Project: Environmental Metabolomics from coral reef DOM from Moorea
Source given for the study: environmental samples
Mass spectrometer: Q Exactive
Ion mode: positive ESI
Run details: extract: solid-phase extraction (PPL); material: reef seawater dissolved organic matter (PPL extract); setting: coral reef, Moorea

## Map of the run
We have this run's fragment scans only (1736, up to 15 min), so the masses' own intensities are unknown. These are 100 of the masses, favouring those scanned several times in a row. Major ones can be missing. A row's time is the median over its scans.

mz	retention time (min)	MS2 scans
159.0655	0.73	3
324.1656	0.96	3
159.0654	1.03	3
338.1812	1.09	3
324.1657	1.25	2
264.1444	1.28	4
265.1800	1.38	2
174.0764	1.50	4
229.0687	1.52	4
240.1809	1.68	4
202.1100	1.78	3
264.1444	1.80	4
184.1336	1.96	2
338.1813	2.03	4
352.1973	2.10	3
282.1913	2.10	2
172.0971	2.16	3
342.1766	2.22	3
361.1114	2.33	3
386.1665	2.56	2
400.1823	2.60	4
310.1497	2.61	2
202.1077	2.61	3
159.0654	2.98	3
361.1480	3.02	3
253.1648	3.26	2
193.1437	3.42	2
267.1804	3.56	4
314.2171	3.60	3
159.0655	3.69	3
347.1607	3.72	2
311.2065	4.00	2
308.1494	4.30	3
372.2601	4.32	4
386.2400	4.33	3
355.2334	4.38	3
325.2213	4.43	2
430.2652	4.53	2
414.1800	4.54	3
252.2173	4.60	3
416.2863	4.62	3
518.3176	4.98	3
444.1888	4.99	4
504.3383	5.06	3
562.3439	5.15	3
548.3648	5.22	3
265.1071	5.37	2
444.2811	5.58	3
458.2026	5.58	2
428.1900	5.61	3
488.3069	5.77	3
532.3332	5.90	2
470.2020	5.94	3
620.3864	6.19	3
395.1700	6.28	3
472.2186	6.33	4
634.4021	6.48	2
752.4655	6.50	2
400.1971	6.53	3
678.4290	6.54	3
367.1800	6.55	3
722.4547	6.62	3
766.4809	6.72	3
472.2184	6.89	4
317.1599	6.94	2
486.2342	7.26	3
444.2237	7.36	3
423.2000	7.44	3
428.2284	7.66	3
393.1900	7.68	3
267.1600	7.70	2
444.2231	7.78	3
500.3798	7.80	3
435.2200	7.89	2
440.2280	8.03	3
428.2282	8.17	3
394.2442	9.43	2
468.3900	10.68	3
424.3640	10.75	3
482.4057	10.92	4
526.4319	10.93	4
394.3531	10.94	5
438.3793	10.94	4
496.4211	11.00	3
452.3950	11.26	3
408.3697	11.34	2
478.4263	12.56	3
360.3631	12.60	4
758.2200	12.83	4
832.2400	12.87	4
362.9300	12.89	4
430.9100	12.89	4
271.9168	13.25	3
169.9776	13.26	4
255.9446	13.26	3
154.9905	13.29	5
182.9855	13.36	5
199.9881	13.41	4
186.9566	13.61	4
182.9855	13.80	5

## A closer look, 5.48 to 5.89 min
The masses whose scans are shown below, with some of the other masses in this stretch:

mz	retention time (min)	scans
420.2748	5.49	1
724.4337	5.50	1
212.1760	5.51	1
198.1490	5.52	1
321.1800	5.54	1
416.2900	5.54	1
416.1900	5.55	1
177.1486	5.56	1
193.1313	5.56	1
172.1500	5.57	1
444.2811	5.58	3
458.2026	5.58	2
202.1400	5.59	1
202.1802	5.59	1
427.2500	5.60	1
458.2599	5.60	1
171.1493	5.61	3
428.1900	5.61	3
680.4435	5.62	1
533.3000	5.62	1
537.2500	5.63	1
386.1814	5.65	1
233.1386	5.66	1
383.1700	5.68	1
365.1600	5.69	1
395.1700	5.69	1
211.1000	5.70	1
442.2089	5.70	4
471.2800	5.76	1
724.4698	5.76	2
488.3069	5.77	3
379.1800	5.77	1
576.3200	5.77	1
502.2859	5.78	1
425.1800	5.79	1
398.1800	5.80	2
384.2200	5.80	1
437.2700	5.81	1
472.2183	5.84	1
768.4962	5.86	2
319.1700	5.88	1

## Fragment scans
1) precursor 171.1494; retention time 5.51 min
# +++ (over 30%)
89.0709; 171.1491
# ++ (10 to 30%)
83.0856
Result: Ion C9H19N2O+, likely [M+H]+ of C9H18N2O; structure open.
Peak formulas, by exact mass: 83.0856 C6H11+ | 89.0709 C3H9N2O+ | 171.1491 C9H19N2O+ (precursor)
Ranked candidates for C9H18N2O [M+H]+: 2-amino-N-cyclohexylpropanamide, CC(N)C(=O)NC1CCCCC1, p=8% | 2-(methylamino)-N-(1-methylcyclopentyl)acetamide, CNCC(=O)NC1(C)CCCC1, p=4% | 1-Cyclohexyl-3-ethylurea, CCNC(=O)NC1CCCCC1, p=4% | something else, p=84%

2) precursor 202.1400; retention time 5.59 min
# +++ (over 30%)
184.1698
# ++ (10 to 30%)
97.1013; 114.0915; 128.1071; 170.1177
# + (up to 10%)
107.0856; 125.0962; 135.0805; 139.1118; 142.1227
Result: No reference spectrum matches. No formula scored well.

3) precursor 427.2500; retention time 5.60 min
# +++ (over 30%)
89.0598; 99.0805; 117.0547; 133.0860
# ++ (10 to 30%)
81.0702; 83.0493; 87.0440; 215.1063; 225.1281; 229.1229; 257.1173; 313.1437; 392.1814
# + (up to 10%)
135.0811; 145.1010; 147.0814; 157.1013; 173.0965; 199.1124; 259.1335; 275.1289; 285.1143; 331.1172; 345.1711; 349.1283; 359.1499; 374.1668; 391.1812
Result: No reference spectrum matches. No formula scored well. Low-mass fragments fit 157.1013 C12H13+, 145.1010 C11H13+, 135.0811 C9H11O+, 133.0860 C6H13O3+, 117.0547 C5H9O3+, 99.0805 C6H11O+, 89.0598 C4H9O2+, 87.0440 C4H7O2+, 83.0493 C5H7O+, 81.0702 C6H9+. Possible markers: 133.0860 (polyethylene glycol unit), 89.0598 (polyethylene glycol unit).

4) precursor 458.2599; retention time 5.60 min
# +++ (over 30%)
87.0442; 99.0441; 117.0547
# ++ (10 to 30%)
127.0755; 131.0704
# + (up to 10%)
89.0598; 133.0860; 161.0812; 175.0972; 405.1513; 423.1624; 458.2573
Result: Ion C19H40NO11+, likely [M+NH4]+ of C19H36O11; structure open. Likely class: Carboxylic acids and derivatives.
Peak formulas, by exact mass: 87.0442 C4H7O2+ | 89.0598 C4H9O2+ | 99.0441 C5H7O2+ | 117.0547 C5H9O3+ | 127.0755 C7H11O2+ | 131.0704 C6H11O3+ | 133.0860 C6H13O3+ | 161.0812 C7H13O4+ | 175.0972 C8H15O4+ | 458.2573 C19H40NO11+ (precursor)
Ranked candidates for C19H36O11 [M+NH4]+: COC(=O)CCOCCOCCOCCOCCOCCOCCOCCC(=O)O, p=22% | COC(=O)CCOCCOCCOCCOCCOCCOCCOCC(=O)OC, p=14% | something else, p=64%

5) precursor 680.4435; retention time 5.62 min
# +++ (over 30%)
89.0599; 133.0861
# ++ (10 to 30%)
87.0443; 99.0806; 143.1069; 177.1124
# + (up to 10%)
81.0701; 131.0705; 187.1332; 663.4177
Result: [M+NH4]+ of C30H62O15; a weak lead is OCCOCCOCCOCCOCCOCCOCCCCOCCOCCOCCOCCOCCOCCOCCO or something close to it. Likely class: Organooxygen compounds.
Peak formulas, by exact mass: 81.0701 C6H9+ | 87.0443 C4H7O2+ | 89.0599 C4H9O2+ | 99.0806 C6H11O+ | 131.0705 C6H11O3+ | 133.0861 C6H13O3+ | 143.1069 C8H15O2+ | 177.1124 C8H17O4+ | 187.1332 C10H19O3+ | 663.4177 C30H63O15+

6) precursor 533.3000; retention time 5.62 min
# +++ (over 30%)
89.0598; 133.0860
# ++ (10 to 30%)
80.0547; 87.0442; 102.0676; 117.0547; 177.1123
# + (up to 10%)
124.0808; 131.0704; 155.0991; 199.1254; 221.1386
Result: Ion C22H46NO13+, likely [M+NH4]+ of C22H42O13; structure open. What was isolated is the M+1 isotope of that ion.

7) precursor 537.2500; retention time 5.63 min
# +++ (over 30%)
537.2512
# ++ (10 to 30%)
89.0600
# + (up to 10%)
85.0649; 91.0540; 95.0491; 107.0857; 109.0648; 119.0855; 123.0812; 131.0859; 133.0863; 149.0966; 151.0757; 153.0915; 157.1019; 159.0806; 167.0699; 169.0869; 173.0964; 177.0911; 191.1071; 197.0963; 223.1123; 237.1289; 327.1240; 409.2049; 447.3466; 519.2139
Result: Ion formula probably C22H42NaO13+. This ion alone may not settle the call.
Peak formulas, by exact mass: 85.0649 C5H9O+ | 89.0600 C4H9O2+ | 91.0540 C7H7+ | 95.0491 C6H7O+ | 107.0857 C8H11+ | 109.0648 C7H9O+ | 119.0855 C9H11+ | 123.0812 C8H11O+ | 131.0859 C10H11+ | 133.0863 C6H13O3+ | 149.0966 C10H13O+ | 151.0757 C9H11O2+ | 153.0915 C9H13O2+ | 157.1019 C12H13+ | 159.0806 C11H11O+ | 167.0699 C9H11O3+ | 169.0869 C9H13O3+ | 173.0964 C12H13O+ | 177.0911 C11H13O2+ | 191.1071 C12H15O2+ | 197.0963 C14H13O+ | 223.1123 C16H15O+ | 409.2049 C16H34NaO10+ | 537.2512 C22H42NaO13+ (precursor)

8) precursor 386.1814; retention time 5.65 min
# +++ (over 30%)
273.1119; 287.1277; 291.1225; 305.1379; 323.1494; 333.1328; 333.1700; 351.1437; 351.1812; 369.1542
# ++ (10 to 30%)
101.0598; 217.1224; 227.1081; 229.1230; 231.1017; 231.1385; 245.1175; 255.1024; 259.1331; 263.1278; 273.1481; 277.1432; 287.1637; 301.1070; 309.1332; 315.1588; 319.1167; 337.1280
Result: Ion C18H28NO8+, likely [M+NH4]+ of C18H24O8; structure open.
Peak formulas, by exact mass: 101.0598 C5H9O2+ | 217.1224 C14H17O2+ | 229.1230 C15H17O2+ | 231.1385 C15H19O2+ | 245.1175 C15H17O3+ | 255.1024 C16H15O3+ | 259.1331 C16H19O3+ | 263.1278 C15H19O4+ | 273.1119 C16H17O4+ | 273.1481 C17H21O3+ | 277.1432 C16H21O4+ | 287.1277 C17H19O4+ | 291.1225 C16H19O5+ | 301.1070 C17H17O5+ | 305.1379 C17H21O5+ | 309.1332 C16H21O6+ | 319.1167 C17H19O6+ | 323.1494 C17H23O6+ | 333.1328 C18H21O6+ | 337.1280 C17H21O7+ | 351.1437 C18H23O7+ | 369.1542 C18H25O8+

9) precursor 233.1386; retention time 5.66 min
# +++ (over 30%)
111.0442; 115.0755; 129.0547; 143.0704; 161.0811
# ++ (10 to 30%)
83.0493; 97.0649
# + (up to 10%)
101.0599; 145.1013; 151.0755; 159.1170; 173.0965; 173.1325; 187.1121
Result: Ion C11H21O5+, likely [M+H]+ of C11H20O5; structure open. Likely class: Hydroxy acids and derivatives.
Peak formulas, by exact mass: 83.0493 C5H7O+ | 97.0649 C6H9O+ | 101.0599 C5H9O2+ | 111.0442 C6H7O2+ | 115.0755 C6H11O2+ | 129.0547 C6H9O3+ | 143.0704 C7H11O3+ | 151.0755 C9H11O2+ | 161.0811 C7H13O4+
Ranked candidates for C11H20O5 [M+H]+: 6-O-(4-hydroxybutyl) 1-O-methyl hexanedioate, COC(=O)CCCCC(=O)OCCCCO, p=15% | 7-(4-hydroxybutoxy)-7-oxoheptanoic acid, O=C(O)CCCCCC(=O)OCCCCO, p=9% | 7-(3-hydroxybutoxy)-7-oxoheptanoic acid, CC(O)CCOC(=O)CCCCCC(=O)O, p=4% | something else, p=72%

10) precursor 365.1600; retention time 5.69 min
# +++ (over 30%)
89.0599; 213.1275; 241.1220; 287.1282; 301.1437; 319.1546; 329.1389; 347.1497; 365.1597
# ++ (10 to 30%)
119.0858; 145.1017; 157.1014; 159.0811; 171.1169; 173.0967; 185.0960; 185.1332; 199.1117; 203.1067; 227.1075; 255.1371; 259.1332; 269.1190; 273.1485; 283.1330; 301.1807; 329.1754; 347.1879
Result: The ion is C19H25O7+.
Peak formulas, by exact mass: 89.0599 C4H9O2+ | 119.0858 C9H11+ | 145.1017 C11H13+ | 157.1014 C12H13+ | 159.0811 C11H11O+ | 171.1169 C13H15+ | 173.0967 C12H13O+ | 185.0960 C13H13O+ | 185.1332 C14H17+ | 199.1117 C14H15O+ | 203.1067 C13H15O2+ | 213.1275 C15H17O+ | 227.1075 C15H15O2+ | 241.1220 C16H17O2+ | 259.1332 C16H19O3+ | 273.1485 C17H21O3+ | 283.1330 C18H19O3+ | 287.1282 C17H19O4+ | 301.1437 C18H21O4+ | 319.1546 C18H23O5+ | 329.1389 C19H21O5+ | 347.1497 C19H23O6+ | 365.1597 C19H25O7+ (precursor)

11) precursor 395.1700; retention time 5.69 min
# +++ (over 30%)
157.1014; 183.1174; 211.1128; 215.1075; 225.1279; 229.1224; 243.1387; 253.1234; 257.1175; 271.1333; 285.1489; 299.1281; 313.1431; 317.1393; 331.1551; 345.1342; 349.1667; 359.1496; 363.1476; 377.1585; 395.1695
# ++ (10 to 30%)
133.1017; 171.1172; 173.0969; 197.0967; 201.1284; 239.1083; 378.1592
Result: The ion is C20H27O8+.
Peak formulas, by exact mass: 133.1017 C10H13+ | 157.1014 C12H13+ | 171.1172 C13H15+ | 173.0969 C12H13O+ | 183.1174 C14H15+ | 197.0967 C14H13O+ | 201.1284 C14H17O+ | 211.1128 C15H15O+ | 215.1075 C14H15O2+ | 225.1279 C16H17O+ | 229.1224 C15H17O2+ | 243.1387 C16H19O2+ | 253.1234 C17H17O2+ | 257.1175 C16H17O3+ | 271.1333 C17H19O3+ | 285.1489 C18H21O3+ | 299.1281 C18H19O4+ | 313.1431 C19H21O4+ | 317.1393 C18H21O5+ | 331.1551 C19H23O5+ | 345.1342 C19H21O6+ | 359.1496 C20H23O6+ | 377.1585 C20H25O7+ | 395.1695 C20H27O8+ (precursor)

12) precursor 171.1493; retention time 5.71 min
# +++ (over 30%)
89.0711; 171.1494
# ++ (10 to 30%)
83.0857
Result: Ion C9H19N2O+, likely [M+H]+ of C9H18N2O; structure open.
Peak formulas, by exact mass: 83.0857 C6H11+ | 89.0711 C3H9N2O+ | 171.1494 C9H19N2O+ (precursor)
Ranked candidates for C9H18N2O [M+H]+: 3-Cyclohexyl-1,1-dimethylurea, CN(C)C(=O)NC1CCCCC1, p=14% | 1-Cyclohexyl-3-ethylurea, CCNC(=O)NC1CCCCC1, p=5% | something else, p=81%

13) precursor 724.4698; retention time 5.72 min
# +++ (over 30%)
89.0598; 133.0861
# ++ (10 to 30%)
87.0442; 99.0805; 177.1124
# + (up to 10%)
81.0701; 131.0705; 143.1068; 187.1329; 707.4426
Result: Ion C32H70NO16+, likely [M+NH4]+ of C32H66O16; structure open. Likely class: Organooxygen compounds.
Peak formulas, by exact mass: 81.0701 C6H9+ | 87.0442 C4H7O2+ | 89.0598 C4H9O2+ | 99.0805 C6H11O+ | 131.0705 C6H11O3+ | 133.0861 C6H13O3+ | 143.1068 C8H15O2+ | 177.1124 C8H17O4+ | 187.1329 C10H19O3+ | 707.4426 C32H67O16+

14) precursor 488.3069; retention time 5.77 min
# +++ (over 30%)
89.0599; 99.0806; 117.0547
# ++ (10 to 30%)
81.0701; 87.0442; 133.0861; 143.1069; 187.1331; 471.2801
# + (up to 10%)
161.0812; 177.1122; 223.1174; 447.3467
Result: Ion C21H46NO11+, likely [M+NH4]+ of C21H42O11; structure open.
Peak formulas, by exact mass: 81.0701 C6H9+ | 87.0442 C4H7O2+ | 89.0599 C4H9O2+ | 99.0806 C6H11O+ | 117.0547 C5H9O3+ | 133.0861 C6H13O3+ | 143.1069 C8H15O2+ | 161.0812 C7H13O4+ | 177.1122 C8H17O4+ | 187.1331 C10H19O3+ | 223.1174 C9H19O6+ | 471.2801 C21H43O11+

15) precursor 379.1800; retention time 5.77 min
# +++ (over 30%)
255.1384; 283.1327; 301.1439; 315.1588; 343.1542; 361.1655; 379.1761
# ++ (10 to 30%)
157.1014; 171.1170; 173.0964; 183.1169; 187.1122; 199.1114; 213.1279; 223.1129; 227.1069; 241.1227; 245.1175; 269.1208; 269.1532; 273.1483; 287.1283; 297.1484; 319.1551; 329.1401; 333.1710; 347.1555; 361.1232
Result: Reads as calcium adduct ion (CaC16H34NO4Cl+).

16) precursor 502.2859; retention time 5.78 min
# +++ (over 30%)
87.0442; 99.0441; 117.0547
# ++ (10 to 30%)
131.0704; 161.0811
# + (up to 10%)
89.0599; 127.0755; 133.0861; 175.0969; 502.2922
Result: Ion C21H44NO12+, likely [M+NH4]+ of C21H40O12; structure open.
Peak formulas, by exact mass: 87.0442 C4H7O2+ | 89.0599 C4H9O2+ | 99.0441 C5H7O2+ | 117.0547 C5H9O3+ | 127.0755 C7H11O2+ | 131.0704 C6H11O3+ | 133.0861 C6H13O3+ | 161.0811 C7H13O4+ | 175.0969 C8H15O4+ | 502.2922 C21H44NO12+ (precursor)
Ranked candidates for C21H40O12 [M+NH4]+: COC(=O)CCOCCOCCOCCOCCOCCOCCOCCOCCC(=O)O, p=28% | COC(=O)CCOCCOCCOCCOCCOCCOCCOCCOCC(=O)OC, p=14% | CC(=O)OCCOCCOCCOCCOCCOCCOCCOCCOCCC(=O)O, p=6% | something else, p=52%

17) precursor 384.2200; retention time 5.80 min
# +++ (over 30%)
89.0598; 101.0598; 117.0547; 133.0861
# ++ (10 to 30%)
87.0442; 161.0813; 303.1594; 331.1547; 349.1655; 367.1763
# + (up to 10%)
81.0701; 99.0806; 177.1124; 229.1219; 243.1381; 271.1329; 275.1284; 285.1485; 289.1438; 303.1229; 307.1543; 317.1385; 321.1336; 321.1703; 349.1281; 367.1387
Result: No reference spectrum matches. Formula candidates: C20H34NO4S+ 0.26. Low-mass fragments fit 133.0861 C6H13O3+, 117.0547 C5H9O3+, 101.0598 C5H9O2+, 99.0806 C6H11O+, 89.0598 C4H9O2+, 87.0442 C4H7O2+, 81.0701 C6H9+. Possible markers: 133.0861 (polyethylene glycol unit), 89.0598 (polyethylene glycol unit).

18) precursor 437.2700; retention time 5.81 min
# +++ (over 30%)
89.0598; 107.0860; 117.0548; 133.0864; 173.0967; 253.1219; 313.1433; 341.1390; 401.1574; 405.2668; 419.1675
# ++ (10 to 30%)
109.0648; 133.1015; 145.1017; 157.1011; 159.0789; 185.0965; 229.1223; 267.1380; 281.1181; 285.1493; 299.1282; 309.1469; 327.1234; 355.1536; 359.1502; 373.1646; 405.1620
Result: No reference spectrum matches. No formula scored well. Low-mass fragments fit 157.1011 C12H13+, 145.1017 C11H13+, 133.1015 C10H13+, 133.0864 C6H13O3+, 117.0548 C5H9O3+, 109.0648 C7H9O+, 107.0860 C8H11+, 89.0598 C4H9O2+. Possible markers: 133.0864 (polyethylene glycol unit), 89.0598 (polyethylene glycol unit).

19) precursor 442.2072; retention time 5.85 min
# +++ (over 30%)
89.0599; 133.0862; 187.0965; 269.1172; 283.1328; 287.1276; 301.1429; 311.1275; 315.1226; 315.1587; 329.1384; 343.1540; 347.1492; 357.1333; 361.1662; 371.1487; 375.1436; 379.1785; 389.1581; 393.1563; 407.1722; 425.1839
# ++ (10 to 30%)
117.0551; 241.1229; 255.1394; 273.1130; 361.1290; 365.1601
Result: Ion C21H32NO9+, likely [M+NH4]+ of C21H28O9; structure open.
Peak formulas, by exact mass: 89.0599 C4H9O2+ | 117.0551 C5H9O3+ | 133.0862 C6H13O3+ | 187.0965 C9H15O4+ | 241.1229 C16H17O2+ | 283.1328 C18H19O3+ | 301.1429 C18H21O4+ | 311.1275 C19H19O4+ | 315.1226 C18H19O5+ | 315.1587 C19H23O4+ | 329.1384 C19H21O5+ | 343.1540 C20H23O5+ | 347.1492 C19H23O6+ | 357.1333 C20H21O6+ | 361.1290 C19H21O7+ | 361.1662 C20H25O6+ | 365.1601 C19H25O7+ | 371.1487 C21H23O6+ | 375.1436 C20H23O7+ | 393.1563 C20H25O8+ | 407.1722 C21H27O8+

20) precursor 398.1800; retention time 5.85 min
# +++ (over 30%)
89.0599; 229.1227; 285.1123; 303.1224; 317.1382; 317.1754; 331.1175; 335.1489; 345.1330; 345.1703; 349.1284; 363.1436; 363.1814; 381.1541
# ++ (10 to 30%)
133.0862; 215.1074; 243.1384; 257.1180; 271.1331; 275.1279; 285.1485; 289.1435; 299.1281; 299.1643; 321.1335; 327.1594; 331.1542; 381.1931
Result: Ion C19H28NO8+, likely [M+NH4]+ of C19H24O8; structure open.
Peak formulas, by exact mass: 89.0599 C4H9O2+ | 133.0862 C6H13O3+ | 215.1074 C14H15O2+ | 229.1227 C15H17O2+ | 243.1384 C16H19O2+ | 257.1180 C16H17O3+ | 271.1331 C17H19O3+ | 275.1279 C16H19O4+ | 285.1123 C17H17O4+ | 285.1485 C18H21O3+ | 289.1435 C17H21O4+ | 299.1281 C18H19O4+ | 303.1224 C17H19O5+ | 317.1382 C18H21O5+ | 321.1335 C17H21O6+ | 331.1175 C18H19O6+ | 335.1489 C18H23O6+ | 345.1330 C19H21O6+ | 349.1284 C18H21O7+ | 363.1436 C19H23O7+ | 381.1541 C19H25O8+

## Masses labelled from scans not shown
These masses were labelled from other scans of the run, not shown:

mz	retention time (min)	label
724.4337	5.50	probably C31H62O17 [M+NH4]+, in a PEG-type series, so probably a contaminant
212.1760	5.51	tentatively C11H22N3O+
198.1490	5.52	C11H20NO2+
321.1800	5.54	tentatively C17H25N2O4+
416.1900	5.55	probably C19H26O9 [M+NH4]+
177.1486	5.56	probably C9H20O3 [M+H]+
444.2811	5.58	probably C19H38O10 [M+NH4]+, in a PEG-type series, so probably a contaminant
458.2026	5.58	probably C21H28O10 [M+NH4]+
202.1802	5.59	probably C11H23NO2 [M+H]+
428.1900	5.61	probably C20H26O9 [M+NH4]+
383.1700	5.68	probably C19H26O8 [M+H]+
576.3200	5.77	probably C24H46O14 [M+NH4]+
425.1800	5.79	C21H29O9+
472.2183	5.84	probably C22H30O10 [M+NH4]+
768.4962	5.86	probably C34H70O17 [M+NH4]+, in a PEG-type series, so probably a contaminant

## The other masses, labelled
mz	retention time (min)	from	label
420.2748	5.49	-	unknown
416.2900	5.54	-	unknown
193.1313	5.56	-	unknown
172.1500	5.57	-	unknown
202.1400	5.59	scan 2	unknown
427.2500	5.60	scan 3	unknown
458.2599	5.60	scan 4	probably C19H36O11 [M+NH4]+, in a PEG-type series, so probably a contaminant
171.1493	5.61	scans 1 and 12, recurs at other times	probably C9H18N2O [M+H]+ (perhaps background, or a peak's tail)
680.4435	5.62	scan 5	tentatively OCCOCCOCCOCCOCCOCCOCCCCOCCOCCOCCOCCOCCOCCOCCO or an isomer, C30H62O15 [M+NH4]+, usually a lab contaminant
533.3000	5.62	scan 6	perhaps an isotope peak of C22H46NO13+
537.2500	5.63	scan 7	tentatively C22H42NaO13+
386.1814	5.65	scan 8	probably C18H24O8 [M+NH4]+
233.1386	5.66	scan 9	probably C11H20O5 [M+H]+
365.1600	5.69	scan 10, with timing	probably [M+H-H2O]+ of the molecule that gives 383.1700 (C19H26O8)
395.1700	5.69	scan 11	C20H27O8+
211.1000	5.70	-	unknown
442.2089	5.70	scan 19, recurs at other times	probably C21H28O9 [M+NH4]+ (perhaps background, or a peak's tail)
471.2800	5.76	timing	probably [M+H]+ of the molecule that gives 488.3069 (C21H42O11), in a PEG-type series, so probably a contaminant
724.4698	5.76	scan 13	probably C32H66O16 [M+NH4]+, in a PEG-type series, so probably a contaminant
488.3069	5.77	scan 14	probably C21H42O11 [M+NH4]+, in a PEG-type series, so probably a contaminant
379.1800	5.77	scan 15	probably a calcium adduct ion
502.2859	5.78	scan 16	probably C21H40O12 [M+NH4]+, in a PEG-type series, so probably a contaminant
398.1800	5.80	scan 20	probably C19H24O8 [M+NH4]+
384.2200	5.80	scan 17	unknown
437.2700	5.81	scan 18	unknown
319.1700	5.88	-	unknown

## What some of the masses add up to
- At 5.68 min, 2 masses probably come from one molecule, C19H26O8: 383.1700 [M+H]+ and 365.1600 [M+H-H2O]+.
- At 5.77 min, 2 masses probably come from one molecule, C21H42O11, in a PEG-type series, so probably a contaminant: 488.3069 [M+NH4]+ and 471.2800 [M+H]+.